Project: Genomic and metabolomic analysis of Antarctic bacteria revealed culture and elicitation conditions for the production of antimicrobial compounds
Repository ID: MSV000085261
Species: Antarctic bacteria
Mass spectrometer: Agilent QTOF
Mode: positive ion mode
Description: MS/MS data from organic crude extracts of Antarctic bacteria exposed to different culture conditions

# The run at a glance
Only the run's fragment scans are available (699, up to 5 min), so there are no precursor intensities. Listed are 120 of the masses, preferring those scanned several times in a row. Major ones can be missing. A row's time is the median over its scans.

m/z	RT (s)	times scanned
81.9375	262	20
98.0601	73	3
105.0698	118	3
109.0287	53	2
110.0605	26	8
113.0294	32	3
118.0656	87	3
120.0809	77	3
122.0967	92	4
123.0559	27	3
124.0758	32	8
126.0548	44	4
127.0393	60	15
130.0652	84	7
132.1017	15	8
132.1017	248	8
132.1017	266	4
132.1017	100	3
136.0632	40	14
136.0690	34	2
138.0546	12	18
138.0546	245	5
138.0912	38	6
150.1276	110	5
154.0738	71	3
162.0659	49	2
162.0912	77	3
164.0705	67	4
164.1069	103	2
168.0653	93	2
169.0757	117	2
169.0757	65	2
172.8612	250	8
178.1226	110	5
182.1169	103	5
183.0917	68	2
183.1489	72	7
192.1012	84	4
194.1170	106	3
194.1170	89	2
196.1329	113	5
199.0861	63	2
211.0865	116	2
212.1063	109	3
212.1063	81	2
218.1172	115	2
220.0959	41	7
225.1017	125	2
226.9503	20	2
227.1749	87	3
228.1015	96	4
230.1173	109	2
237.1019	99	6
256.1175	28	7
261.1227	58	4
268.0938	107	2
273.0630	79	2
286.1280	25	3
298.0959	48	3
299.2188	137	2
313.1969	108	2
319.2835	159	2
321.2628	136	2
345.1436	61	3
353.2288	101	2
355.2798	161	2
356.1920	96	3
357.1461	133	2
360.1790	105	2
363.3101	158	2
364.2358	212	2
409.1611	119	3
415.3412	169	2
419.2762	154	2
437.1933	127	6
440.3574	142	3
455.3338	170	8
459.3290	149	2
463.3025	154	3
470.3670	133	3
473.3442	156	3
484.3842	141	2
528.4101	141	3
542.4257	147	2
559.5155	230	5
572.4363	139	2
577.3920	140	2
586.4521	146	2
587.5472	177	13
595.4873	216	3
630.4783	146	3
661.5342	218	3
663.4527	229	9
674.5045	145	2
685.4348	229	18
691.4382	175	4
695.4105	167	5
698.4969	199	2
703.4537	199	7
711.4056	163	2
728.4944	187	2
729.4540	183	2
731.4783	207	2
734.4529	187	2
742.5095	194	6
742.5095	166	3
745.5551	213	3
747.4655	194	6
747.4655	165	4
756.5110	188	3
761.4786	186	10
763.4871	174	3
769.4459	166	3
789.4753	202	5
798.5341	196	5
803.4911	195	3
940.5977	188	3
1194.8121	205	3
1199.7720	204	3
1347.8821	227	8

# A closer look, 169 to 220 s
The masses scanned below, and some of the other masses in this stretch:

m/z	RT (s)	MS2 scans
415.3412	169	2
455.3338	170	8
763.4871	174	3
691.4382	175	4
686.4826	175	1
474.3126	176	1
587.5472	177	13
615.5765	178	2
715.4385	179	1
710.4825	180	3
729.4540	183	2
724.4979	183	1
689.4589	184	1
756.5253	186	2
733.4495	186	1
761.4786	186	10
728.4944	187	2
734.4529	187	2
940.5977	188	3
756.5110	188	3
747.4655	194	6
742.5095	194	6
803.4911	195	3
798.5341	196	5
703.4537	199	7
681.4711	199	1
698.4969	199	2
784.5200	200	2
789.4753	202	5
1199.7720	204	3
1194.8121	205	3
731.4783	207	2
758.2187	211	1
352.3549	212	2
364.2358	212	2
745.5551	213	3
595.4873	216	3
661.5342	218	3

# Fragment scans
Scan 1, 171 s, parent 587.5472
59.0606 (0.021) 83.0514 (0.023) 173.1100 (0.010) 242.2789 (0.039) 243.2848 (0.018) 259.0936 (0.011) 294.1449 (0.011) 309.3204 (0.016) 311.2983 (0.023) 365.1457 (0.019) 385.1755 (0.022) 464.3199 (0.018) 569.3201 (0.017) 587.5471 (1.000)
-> Tentative composition C36H72N2NaO2+. This ion alone may not settle the call.

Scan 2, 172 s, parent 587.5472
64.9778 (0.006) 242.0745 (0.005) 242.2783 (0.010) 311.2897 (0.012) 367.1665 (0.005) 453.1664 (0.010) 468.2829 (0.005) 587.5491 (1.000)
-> Composition C36H72N2NaO2+; not identified further. This ion alone may not settle the call.

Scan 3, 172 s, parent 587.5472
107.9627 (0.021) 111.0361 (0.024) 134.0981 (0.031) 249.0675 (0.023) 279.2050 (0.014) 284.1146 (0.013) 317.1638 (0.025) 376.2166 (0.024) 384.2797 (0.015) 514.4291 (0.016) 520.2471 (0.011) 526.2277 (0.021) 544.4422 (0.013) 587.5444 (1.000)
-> Composition C36H72N2NaO2+; not identified further. This ion alone may not settle the call.

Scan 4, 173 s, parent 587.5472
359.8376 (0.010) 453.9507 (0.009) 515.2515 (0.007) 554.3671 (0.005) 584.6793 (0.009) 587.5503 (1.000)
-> Composition C36H72N2NaO2+; not identified further. This ion alone may not settle the call.

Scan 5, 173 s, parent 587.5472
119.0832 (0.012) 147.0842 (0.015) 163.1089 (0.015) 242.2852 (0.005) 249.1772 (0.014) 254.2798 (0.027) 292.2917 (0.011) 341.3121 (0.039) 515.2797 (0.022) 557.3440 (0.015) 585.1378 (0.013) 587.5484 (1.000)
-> Composition C36H72N2NaO2+; not identified further. This ion alone may not settle the call.

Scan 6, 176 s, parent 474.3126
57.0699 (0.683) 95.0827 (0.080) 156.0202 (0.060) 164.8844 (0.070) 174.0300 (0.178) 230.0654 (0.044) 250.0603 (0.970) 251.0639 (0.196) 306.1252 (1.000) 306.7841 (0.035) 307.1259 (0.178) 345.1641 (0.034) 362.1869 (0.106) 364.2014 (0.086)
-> Ion C28H45NO3P+, likely [M+H]+ of C28H44NO3P; structure open. Estimated probability 0.75. Class: Benzene and substituted derivatives.
Chance of each structure for C28H44NO3P [M+H]+:
- CC(C)(C)c1ccc(OP(N)(=O)Oc2ccc(C(C)(C)C)cc2C(C)(C)C)c(C(C)(C)C)c1 (in silico) 18%
- something else 82%
Assigned peaks:
- m/z 57.0699 C4H9+
- m/z 174.0300 C6H9NO3P+
- m/z 250.0603 C12H13NO3P+
- m/z 306.1252 C16H21NO3P+
- m/z 362.1869 C20H29NO3P+
- m/z 364.2014 C20H31NO3P+

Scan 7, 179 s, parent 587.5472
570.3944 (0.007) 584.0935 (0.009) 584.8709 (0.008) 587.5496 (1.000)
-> Composition C36H72N2NaO2+; not identified further. This ion alone may not settle the call.

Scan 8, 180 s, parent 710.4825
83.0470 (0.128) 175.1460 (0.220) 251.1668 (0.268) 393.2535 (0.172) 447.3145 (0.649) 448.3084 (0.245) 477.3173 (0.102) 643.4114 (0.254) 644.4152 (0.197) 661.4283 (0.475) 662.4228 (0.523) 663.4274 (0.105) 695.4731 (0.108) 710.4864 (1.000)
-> Formula candidates: C39H68NO10+ 0.18. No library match.

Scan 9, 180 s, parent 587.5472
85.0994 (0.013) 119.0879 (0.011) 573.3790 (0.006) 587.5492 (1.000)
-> Likely tridodecyl phosphite, CCCCCCCCCCCCOP(OCCCCCCCCCCCC)OCCCCCCCCCCCC or a close isomer (C36H75O3P, [M+H]+).

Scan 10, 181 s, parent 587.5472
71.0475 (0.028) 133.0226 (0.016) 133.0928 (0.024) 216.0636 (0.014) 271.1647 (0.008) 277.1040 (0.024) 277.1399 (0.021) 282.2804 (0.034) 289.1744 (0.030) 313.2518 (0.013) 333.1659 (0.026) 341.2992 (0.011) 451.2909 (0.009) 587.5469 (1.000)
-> Composition C36H72N2NaO2+; not identified further. This ion alone may not settle the call.

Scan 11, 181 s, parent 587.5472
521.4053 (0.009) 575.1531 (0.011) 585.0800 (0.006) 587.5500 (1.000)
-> Tentative composition C36H72N2NaO2+. This ion alone may not settle the call.

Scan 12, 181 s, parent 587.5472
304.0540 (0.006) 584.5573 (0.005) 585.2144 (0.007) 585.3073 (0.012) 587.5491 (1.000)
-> Composition C36H72N2NaO2+; not identified further. This ion alone may not settle the call.

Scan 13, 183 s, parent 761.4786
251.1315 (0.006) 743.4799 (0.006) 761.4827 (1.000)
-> Composition C41H70NaO11+; not identified further. This ion alone may not settle the call.

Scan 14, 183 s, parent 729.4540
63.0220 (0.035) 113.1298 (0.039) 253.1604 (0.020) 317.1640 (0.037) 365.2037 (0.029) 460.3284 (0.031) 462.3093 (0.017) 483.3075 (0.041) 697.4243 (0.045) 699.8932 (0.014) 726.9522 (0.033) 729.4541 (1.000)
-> Tentative composition C40H66NaO10+. This ion alone may not settle the call. Estimated probability 0.58.
Assigned peaks:
- m/z 253.1604 C18H21O+
- m/z 697.4243 C39H62NaO9+ loss of CH4O
- m/z 729.4541 C40H66NaO10+ (precursor)

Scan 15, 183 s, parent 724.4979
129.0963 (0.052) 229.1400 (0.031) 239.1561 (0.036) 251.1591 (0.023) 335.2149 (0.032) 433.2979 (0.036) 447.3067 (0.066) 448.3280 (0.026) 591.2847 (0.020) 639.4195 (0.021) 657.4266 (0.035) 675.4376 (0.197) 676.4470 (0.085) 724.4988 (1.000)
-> Tentative composition C40H70NO10+. This ion alone may not settle the call. Estimated probability 0.59.
Assigned peaks:
- m/z 433.2979 C26H41O5+
- m/z 447.3067 C27H43O5+
- m/z 448.3280 C23H46NO7+
- m/z 639.4195 C39H59O7+
- m/z 675.4376 C39H63O9+
- m/z 724.4988 C40H70NO10+ (precursor)

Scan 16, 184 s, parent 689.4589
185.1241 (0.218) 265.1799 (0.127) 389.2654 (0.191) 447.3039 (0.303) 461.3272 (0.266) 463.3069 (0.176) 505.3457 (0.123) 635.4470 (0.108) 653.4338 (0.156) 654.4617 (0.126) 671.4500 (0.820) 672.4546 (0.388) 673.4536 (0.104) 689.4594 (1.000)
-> Losses from the precursor: H2O to 671.4500, 2 H2O to 653.4338. No confident formula. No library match.

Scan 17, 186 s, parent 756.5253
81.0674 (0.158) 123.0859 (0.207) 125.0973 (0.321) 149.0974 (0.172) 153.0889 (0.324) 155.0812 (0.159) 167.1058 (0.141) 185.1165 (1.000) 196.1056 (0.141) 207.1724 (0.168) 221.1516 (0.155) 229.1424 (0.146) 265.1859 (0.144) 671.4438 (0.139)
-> Tentative composition C41H74NO11+. A better scan would help confirm this. Estimated probability 0.79.
Chance of each structure for C41H70O11 [M+NH4]+:
- COC1CC(CC2CCC(C)C(C(C)C(=O)O)O2)OC2(OC(C)(C3CCC(C)(C4OC(C5OC(CO)(OC)C(C)CC5C)CC4C)O3)CC2C)C1C 10%
- CCC(C(=O)O)C1CCC(C)C(C(C)C(O)C(C)C(=O)C(CC)C2OOC3(CCC(C)(C4CCC(O)(CC)C(C)O4)O3)C(O)C=CC(C)CC2C)O1 8%
- CCC(C(=O)O)C1CCC(C)C(C(C)C(O)C(C)C(=O)C(CC)C2OC3(C=CC(O)CCC(C)(C4CCC(O)(CC)C(C)O4)OO3)C(C)CC2C)O1 5%
- COCC1CC(CC(O)CCC(C)C=C(C)C(=O)O)OC2(OC(C)(C3CCC(C)(C4OC(C5OC(O)(CO)C(C)CC5C)CC4C)O3)CC2C)C1C 4%
- 29-O-Methylabierixin, COC1CC(CC(O)CCC(C)C=C(C)C(=O)O)OC2(OC(C)(C3CCC(C)(C4OC(C5OC(CO)(OC)C(C)CC5C)CC4C)O3)CC2C)C1C 3%
- something else 70%
Assigned peaks:
- m/z 125.0973 C8H13O+
- m/z 153.0889 C9H13O2+
- m/z 167.1058 C10H15O2+
- m/z 185.1165 C10H17O3+
- m/z 207.1724 C14H23O+
- m/z 221.1516 C14H21O2+
- m/z 229.1424 C12H21O4+
- m/z 671.4438 C40H63O8+

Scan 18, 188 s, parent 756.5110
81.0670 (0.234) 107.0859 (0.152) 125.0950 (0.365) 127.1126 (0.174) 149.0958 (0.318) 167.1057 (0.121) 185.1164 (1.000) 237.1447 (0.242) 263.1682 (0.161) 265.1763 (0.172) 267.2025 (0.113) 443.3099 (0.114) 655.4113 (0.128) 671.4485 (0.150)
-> Tentative composition C41H75NO9P+. A better scan would help confirm this. Estimated probability 0.66.
Assigned peaks:
- m/z 107.0859 C8H11+
- m/z 125.0950 C8H13O+
- m/z 127.1126 C8H15O+
- m/z 149.0958 C10H13O+
- m/z 167.1057 C10H15O2+
- m/z 185.1164 C10H17O3+
- m/z 265.1763 C16H25O3+

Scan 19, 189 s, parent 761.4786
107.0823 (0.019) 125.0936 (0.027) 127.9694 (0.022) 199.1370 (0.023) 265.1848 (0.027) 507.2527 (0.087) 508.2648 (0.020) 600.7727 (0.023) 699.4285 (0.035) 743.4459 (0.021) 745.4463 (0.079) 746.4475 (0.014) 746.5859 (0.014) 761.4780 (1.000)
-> Tentative composition C41H70NaO11+. This ion alone may not settle the call.

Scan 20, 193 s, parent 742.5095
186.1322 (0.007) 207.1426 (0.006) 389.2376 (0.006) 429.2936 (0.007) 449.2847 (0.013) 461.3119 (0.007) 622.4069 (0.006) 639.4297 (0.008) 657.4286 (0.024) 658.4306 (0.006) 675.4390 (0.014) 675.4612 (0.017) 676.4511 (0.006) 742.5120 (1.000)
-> Tentative composition C40H72NO11+. A better scan would help confirm this. Estimated probability 0.79.
Assigned peaks:
- m/z 449.2847 C26H41O6+
- m/z 657.4286 C39H61O8+
- m/z 675.4390 C39H63O9+
- m/z 675.4612 C36H67O11+ loss of C4H5N
- m/z 742.5120 C40H72NO11+ (precursor)

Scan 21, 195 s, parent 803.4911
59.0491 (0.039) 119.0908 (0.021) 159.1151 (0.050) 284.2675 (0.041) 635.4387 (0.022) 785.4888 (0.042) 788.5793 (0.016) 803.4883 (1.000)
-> Ion C43H72NaO12+, likely [M+Na]+ of C43H72O12; structure open. This ion alone may not settle the call. Estimated probability 0.78.
Assigned peaks:
- m/z 59.0491 C3H7O+
- m/z 803.4883 C43H72NaO12+ (precursor)

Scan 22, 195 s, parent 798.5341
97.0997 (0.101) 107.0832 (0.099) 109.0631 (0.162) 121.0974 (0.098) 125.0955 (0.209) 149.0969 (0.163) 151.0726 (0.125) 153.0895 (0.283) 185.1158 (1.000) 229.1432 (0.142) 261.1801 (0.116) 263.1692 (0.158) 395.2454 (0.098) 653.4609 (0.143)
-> Appears at about the same time as scan 21, and together they fit one molecule, C43H72O12, as [M+Na]+ there and [M+NH4]+ here. [M+NH4]+ of C43H72O12; a weak lead is COC(=O)C(C)C1OC(CC2CC(OC)C(C)C3(O2)OC(C)(C2CCC(C)(C4OC(C5OC(O)(COC(C)=O)C(C)CC5C)CC4C)O2)CC3C)CCC1C or something close to it. A better scan would help confirm this. Estimated probability 0.51.
Chance of each structure for C43H72O12 [M+NH4]+:
- COC(=O)C(C)C1OC(CC2CC(OC)C(C)C3(O2)OC(C)(C2CCC(C)(C4OC(C5OC(O)(COC(C)=O)C(C)CC5C)CC4C)O2)CC3C)CCC1C 28%
- something else 72%
Assigned peaks:
- m/z 97.0997 C7H13+
- m/z 109.0631 C7H9O+
- m/z 125.0955 C8H13O+
- m/z 149.0969 C10H13O+
- m/z 153.0895 C9H13O2+
- m/z 185.1158 C10H17O3+
- m/z 229.1432 C12H21O4+
- m/z 653.4609 C37H65O9+

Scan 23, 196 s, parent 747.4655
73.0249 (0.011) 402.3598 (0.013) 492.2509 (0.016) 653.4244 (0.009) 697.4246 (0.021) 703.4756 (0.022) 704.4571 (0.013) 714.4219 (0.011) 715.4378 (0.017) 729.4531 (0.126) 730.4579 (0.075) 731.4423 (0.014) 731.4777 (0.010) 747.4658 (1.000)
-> Tentatively Nigericin, COC1CC(CC2CCC(C)C(C(C)C(=O)O)O2)OC2(OC(C)(C3CCC(C)(C4OC(C5OC(O)(CO)C(C)CC5C)CC4C)O3)CC2C)C1C (C40H68O11, [M+Na]+). Estimated probability 0.68.
Chance of each structure for C40H68O11 [M+Na]+:
- Nigericin, COC1CC(CC2CCC(C)C(C(C)C(=O)O)O2)OC2(OC(C)(C3CCC(C)(C4OC(C5OC(O)(CO)C(C)CC5C)CC4C)O3)CC2C)C1C 68%
- CC1CC(C)C(O)(CO)OC1C1CC(C)C(C2(C)CCC(C3(C)CC(C)C4(OC(CC5CCC(C)C(C(C)C(=O)O)O5)CC(CO)C4C)O3)O2)O1 3%
- something else 29%
Assigned peaks:
- m/z 703.4756 C39H68NaO9+ loss of CO2
- m/z 715.4378 C39H64NaO10+ loss of CH4O
- m/z 729.4531 C40H66NaO10+ loss of H2O
- m/z 747.4658 C40H68NaO11+ (precursor)

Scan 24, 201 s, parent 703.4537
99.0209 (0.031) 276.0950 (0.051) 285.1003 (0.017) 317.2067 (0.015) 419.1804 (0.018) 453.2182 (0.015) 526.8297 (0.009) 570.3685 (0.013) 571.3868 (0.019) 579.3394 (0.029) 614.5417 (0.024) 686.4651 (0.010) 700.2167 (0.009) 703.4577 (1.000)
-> Ion C42H64NaO7+, likely [M+Na]+ of C42H64O7; structure open. A better scan would help confirm this. Estimated probability 0.78.
Chance of each structure for C42H64O7 [M+Na]+:
- CCCCCCCCCCCCCCCCCC(=O)OCC(O)C1OC(c2ccc(C)c(C)c2)OC2COC(c3ccc(C)c(C)c3)OC21 35%
- something else 65%
Assigned peaks:
- m/z 317.2067 C18H30NaO3+
- m/z 419.1804 C24H28NaO5+
- m/z 703.4577 C42H64NaO7+ (precursor)

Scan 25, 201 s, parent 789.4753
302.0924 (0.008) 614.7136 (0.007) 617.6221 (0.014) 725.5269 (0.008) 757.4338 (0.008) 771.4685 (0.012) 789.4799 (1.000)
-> Composition C42H70NaO12+; not identified further. A better scan would help confirm this.

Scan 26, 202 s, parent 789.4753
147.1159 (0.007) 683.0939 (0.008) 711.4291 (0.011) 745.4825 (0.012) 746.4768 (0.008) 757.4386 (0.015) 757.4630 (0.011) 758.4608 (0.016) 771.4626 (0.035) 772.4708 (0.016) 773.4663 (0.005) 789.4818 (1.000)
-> Ion C42H70NaO12+, likely [M+Na]+ of C42H70O12; structure open. A better scan would help confirm this. Estimated probability 0.85.
Chance of each structure for C42H70O12 [M+Na]+:
- COC1CC(CC2CCC(C)C(C(C)C(=O)O)O2)OC2(OC(C)(C3CCC(C)(C4OC(C5OC(O)(COC(C)=O)C(C)CC5C)CC4C)O3)CC2C)C1C 12%
- COC1CC(C)OC(CCC(C)C(O)C(C)C2OC(=O)C=CC(C)=CC(O)C(OC)CC3C=CCC(CC(OC)C4(CO4)C(OC)CC(OC)C2C)O3)C1 4%
- COC1CC(CC(O)CCC(C)C=C(C)C(=O)O)OC2(OC(C)(C3CCC(C)(C4OC(C5OC(O)(COC(C)=O)C(C)CC5C)CC4C)O3)CC2C)C1C (in silico) 3%
- something else 81%
Assigned peaks:
- m/z 147.1159 C11H15+
- m/z 745.4825 C41H70NaO10+ loss of CO2
- m/z 771.4626 C42H68NaO11+ loss of H2O
- m/z 789.4818 C42H70NaO12+ (precursor)

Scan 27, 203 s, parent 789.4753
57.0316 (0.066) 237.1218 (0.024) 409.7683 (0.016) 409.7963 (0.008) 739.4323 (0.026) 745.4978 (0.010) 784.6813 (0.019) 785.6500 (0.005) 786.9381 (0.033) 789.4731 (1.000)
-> Composition C42H70NaO12+; not identified further. A better scan would help confirm this.

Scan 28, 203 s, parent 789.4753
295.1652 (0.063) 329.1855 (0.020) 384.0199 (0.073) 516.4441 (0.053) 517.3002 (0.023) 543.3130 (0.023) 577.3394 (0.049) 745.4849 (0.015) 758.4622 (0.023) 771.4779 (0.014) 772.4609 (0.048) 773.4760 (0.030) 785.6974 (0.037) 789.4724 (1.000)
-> Composition C42H70NaO12+; not identified further. A better scan would help confirm this.

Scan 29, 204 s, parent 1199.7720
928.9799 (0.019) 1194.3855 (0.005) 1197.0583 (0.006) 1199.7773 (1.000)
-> Tentative composition C73H108NaO12+. A better scan would help confirm this.

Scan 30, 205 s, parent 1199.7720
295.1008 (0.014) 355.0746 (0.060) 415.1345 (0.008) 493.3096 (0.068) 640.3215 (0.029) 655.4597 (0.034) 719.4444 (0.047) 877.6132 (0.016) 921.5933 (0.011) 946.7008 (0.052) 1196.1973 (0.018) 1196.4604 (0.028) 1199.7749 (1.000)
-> Likely Antioxidant 1010, CC(C)(C)c1cc(CCC(=O)OCC(COC(=O)CCc2cc(C(C)(C)C)c(O)c(C(C)(C)C)c2)(COC(=O)CCc2cc(C(C)(C)C)c(O)c(C(C)(C)C)c2)COC(=O)CCc2cc(C(C)(C)C)c(O)c(C(C)(C)C)c2)cc(C(C)(C)C)c1O (C73H108O12, [M+Na]+). A better scan would help confirm this. Estimated probability 0.89.
Chance of each structure for C73H108O12 [M+Na]+:
- Antioxidant 1010, CC(C)(C)c1cc(CCC(=O)OCC(COC(=O)CCc2cc(C(C)(C)C)c(O)c(C(C)(C)C)c2)(COC(=O)CCc2cc(C(C)(C)C)c(O)c(C(C)(C)C)c2)COC(=O)CCc2cc(C(C)(C)C)c(O)c(C(C)(C)C)c2)cc(C(C)(C)C)c1O 89%
- something else 11%

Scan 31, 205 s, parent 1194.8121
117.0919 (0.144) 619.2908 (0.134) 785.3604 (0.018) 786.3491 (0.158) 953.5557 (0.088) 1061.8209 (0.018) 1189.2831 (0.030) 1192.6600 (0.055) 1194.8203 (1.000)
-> Elutes with scan 30, and together they fit one molecule, C73H108O12, as [M+Na]+ there and [M+NH4]+ here. That would make the ion C73H112NO12+.
Assigned peaks:
- m/z 117.0919 C6H13O2+
- m/z 786.3491 C44H52NO12+
- m/z 1061.8209 C70H109O7+
- m/z 1194.8203 C73H112NO12+ (precursor)

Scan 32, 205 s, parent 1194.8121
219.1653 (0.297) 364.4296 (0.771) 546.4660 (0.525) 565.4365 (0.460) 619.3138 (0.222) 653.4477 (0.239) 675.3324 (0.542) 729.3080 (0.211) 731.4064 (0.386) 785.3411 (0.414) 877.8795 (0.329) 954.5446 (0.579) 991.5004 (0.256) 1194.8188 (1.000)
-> Elutes with scan 30, and together they fit one molecule, C73H108O12, as [M+Na]+ there and [M+NH4]+ here. That would make the ion C73H112NO12+.

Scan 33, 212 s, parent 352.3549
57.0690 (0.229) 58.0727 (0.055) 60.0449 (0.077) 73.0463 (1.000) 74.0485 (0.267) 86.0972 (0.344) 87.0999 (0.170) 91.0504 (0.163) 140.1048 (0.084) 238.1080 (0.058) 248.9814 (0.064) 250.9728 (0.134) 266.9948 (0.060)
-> Composition C23H46NO+; not identified further. A better scan would help confirm this. Much of the strong signal is not assigned to this ion.

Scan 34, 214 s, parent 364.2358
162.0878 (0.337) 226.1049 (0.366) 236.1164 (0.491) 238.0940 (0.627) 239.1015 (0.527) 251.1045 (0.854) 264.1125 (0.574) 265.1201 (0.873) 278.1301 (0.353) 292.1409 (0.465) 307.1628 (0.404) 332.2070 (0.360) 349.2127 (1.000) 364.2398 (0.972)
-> Tentative composition C23H30N3O+. Estimated probability 0.84.
Chance of each structure for C23H29N3O [M+H]+:
- COC1=CC2=NC1=Cc1ccc([nH]1)CCCCCCCCCc1ccc2[nH]1 18%
- COc1cc2[nH]c1C=C1C=CC(=N1)CCCCCCCCCc1ccc-2[nH]1 6%
- COc1cc2[nH]c1C=C1C=CC(=N1)CCCCCCCC(C)c1ccc-2[nH]1 3%
- something else 73%
Assigned peaks:
- m/z 236.1164 C15H14N3+
- m/z 264.1125 C16H14N3O+
- m/z 278.1301 C17H16N3O+ loss of C6H14
- m/z 292.1409 C18H18N3O+ loss of C5H12
- m/z 364.2398 C23H30N3O+ (precursor)

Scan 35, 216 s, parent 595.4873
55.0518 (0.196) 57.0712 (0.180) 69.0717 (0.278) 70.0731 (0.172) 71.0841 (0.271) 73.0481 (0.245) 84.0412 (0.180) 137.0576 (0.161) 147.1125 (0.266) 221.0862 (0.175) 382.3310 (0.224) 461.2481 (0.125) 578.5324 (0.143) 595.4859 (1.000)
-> Low-mass fragments fit 71.0841 C5H11+, 57.0712 C4H9+. No confident formula. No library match.

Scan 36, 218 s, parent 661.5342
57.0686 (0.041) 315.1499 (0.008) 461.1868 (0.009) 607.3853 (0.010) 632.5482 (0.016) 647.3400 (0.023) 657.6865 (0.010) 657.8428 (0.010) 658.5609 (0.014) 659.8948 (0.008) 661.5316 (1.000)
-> Tentative composition C39H74NaO6+. A better scan would help confirm this.

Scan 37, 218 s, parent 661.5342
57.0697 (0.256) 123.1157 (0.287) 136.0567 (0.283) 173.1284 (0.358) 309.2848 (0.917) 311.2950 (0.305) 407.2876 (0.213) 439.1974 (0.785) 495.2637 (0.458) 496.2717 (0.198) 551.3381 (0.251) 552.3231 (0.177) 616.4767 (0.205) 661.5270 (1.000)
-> Losses from the precursor: C2H7N to 616.4767. Low-mass fragments fit 57.0697 C4H9+. No confident formula. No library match.

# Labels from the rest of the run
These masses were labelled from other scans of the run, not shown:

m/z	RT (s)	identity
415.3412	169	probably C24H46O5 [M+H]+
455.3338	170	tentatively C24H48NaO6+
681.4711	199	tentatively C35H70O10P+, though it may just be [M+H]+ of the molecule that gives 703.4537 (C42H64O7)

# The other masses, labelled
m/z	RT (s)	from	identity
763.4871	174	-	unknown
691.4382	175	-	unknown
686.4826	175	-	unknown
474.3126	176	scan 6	probably C28H44NO3P [M+H]+
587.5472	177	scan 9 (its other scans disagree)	likely tridodecyl phosphite or an isomer, C36H75O3P [M+H]+
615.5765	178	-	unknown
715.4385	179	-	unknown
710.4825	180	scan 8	unknown
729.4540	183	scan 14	tentatively C40H66NaO10+
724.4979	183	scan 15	tentatively C40H70NO10+
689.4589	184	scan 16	unknown
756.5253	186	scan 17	tentatively C41H74NO11+
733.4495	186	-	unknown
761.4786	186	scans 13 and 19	probably C41H70NaO11+
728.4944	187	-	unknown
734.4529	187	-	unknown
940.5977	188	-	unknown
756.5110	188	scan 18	tentatively C41H75NO9P+
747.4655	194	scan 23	tentatively Nigericin, C40H68O11 [M+Na]+
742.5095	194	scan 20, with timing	probably [M+NH4]+ of the molecule that gives 747.4655 (tentatively Nigericin)
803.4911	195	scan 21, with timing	probably [M+Na]+ of the molecule that gives 798.5341 (C43H72O12)
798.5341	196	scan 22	tentatively COC(=O)C(C)C1OC(CC2CC(OC)C(C)C3(O2)OC(C)(C2CCC(C)(C4OC(C5OC(O)(COC(C)=O)C(C)CC5C)CC4C)O2)CC3C)CCC1C or an isomer, C43H72O12 [M+NH4]+
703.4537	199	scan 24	probably C42H64O7 [M+Na]+
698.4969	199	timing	probably [M+NH4]+ of the molecule that gives 703.4537 (C42H64O7)
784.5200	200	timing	probably [M+NH4]+ of the molecule that gives 789.4753 (C42H70O12)
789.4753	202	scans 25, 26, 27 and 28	probably C42H70O12 [M+Na]+
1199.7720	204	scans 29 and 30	likely Antioxidant 1010, C73H108O12 [M+Na]+, usually a lab contaminant
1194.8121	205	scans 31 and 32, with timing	probably [M+NH4]+ of the molecule that gives 1199.7720 (likely Antioxidant 1010), usually a lab contaminant
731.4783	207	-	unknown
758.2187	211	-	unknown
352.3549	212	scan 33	probably C23H46NO+ (the spectrum may be mixed)
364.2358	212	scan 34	tentatively C23H30N3O+
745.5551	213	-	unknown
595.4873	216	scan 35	unknown
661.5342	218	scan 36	tentatively C39H74NaO6+

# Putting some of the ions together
- At 194 s, 2 masses probably come from one molecule, tentatively Nigericin (C40H68O11): 747.4655 [M+Na]+ and 742.5095 [M+NH4]+.
- At 196 s, 2 masses probably come from one molecule, tentatively COC(=O)C(C)C1OC(CC2CC(OC)C(C)C3(O2)OC(C)(C2CCC(C)(C4OC(C5OC(O)(COC(C)=O)C(C)CC5C)CC4C)O2)CC3C)CCC1C or an isomer (C43H72O12): 798.5341 [M+NH4]+ and 803.4911 [M+Na]+.
- At 199 s, 2 masses probably come from one molecule, C42H64O7: 703.4537 [M+Na]+ and 698.4969 [M+NH4]+.
- At 202 s, 2 masses probably come from one molecule, C42H70O12: 789.4753 [M+Na]+ and 784.5200 [M+NH4]+.
- At 204 s, 2 masses probably come from one molecule, likely Antioxidant 1010 (C73H108O12), usually a lab contaminant: 1199.7720 [M+Na]+ and 1194.8121 [M+NH4]+.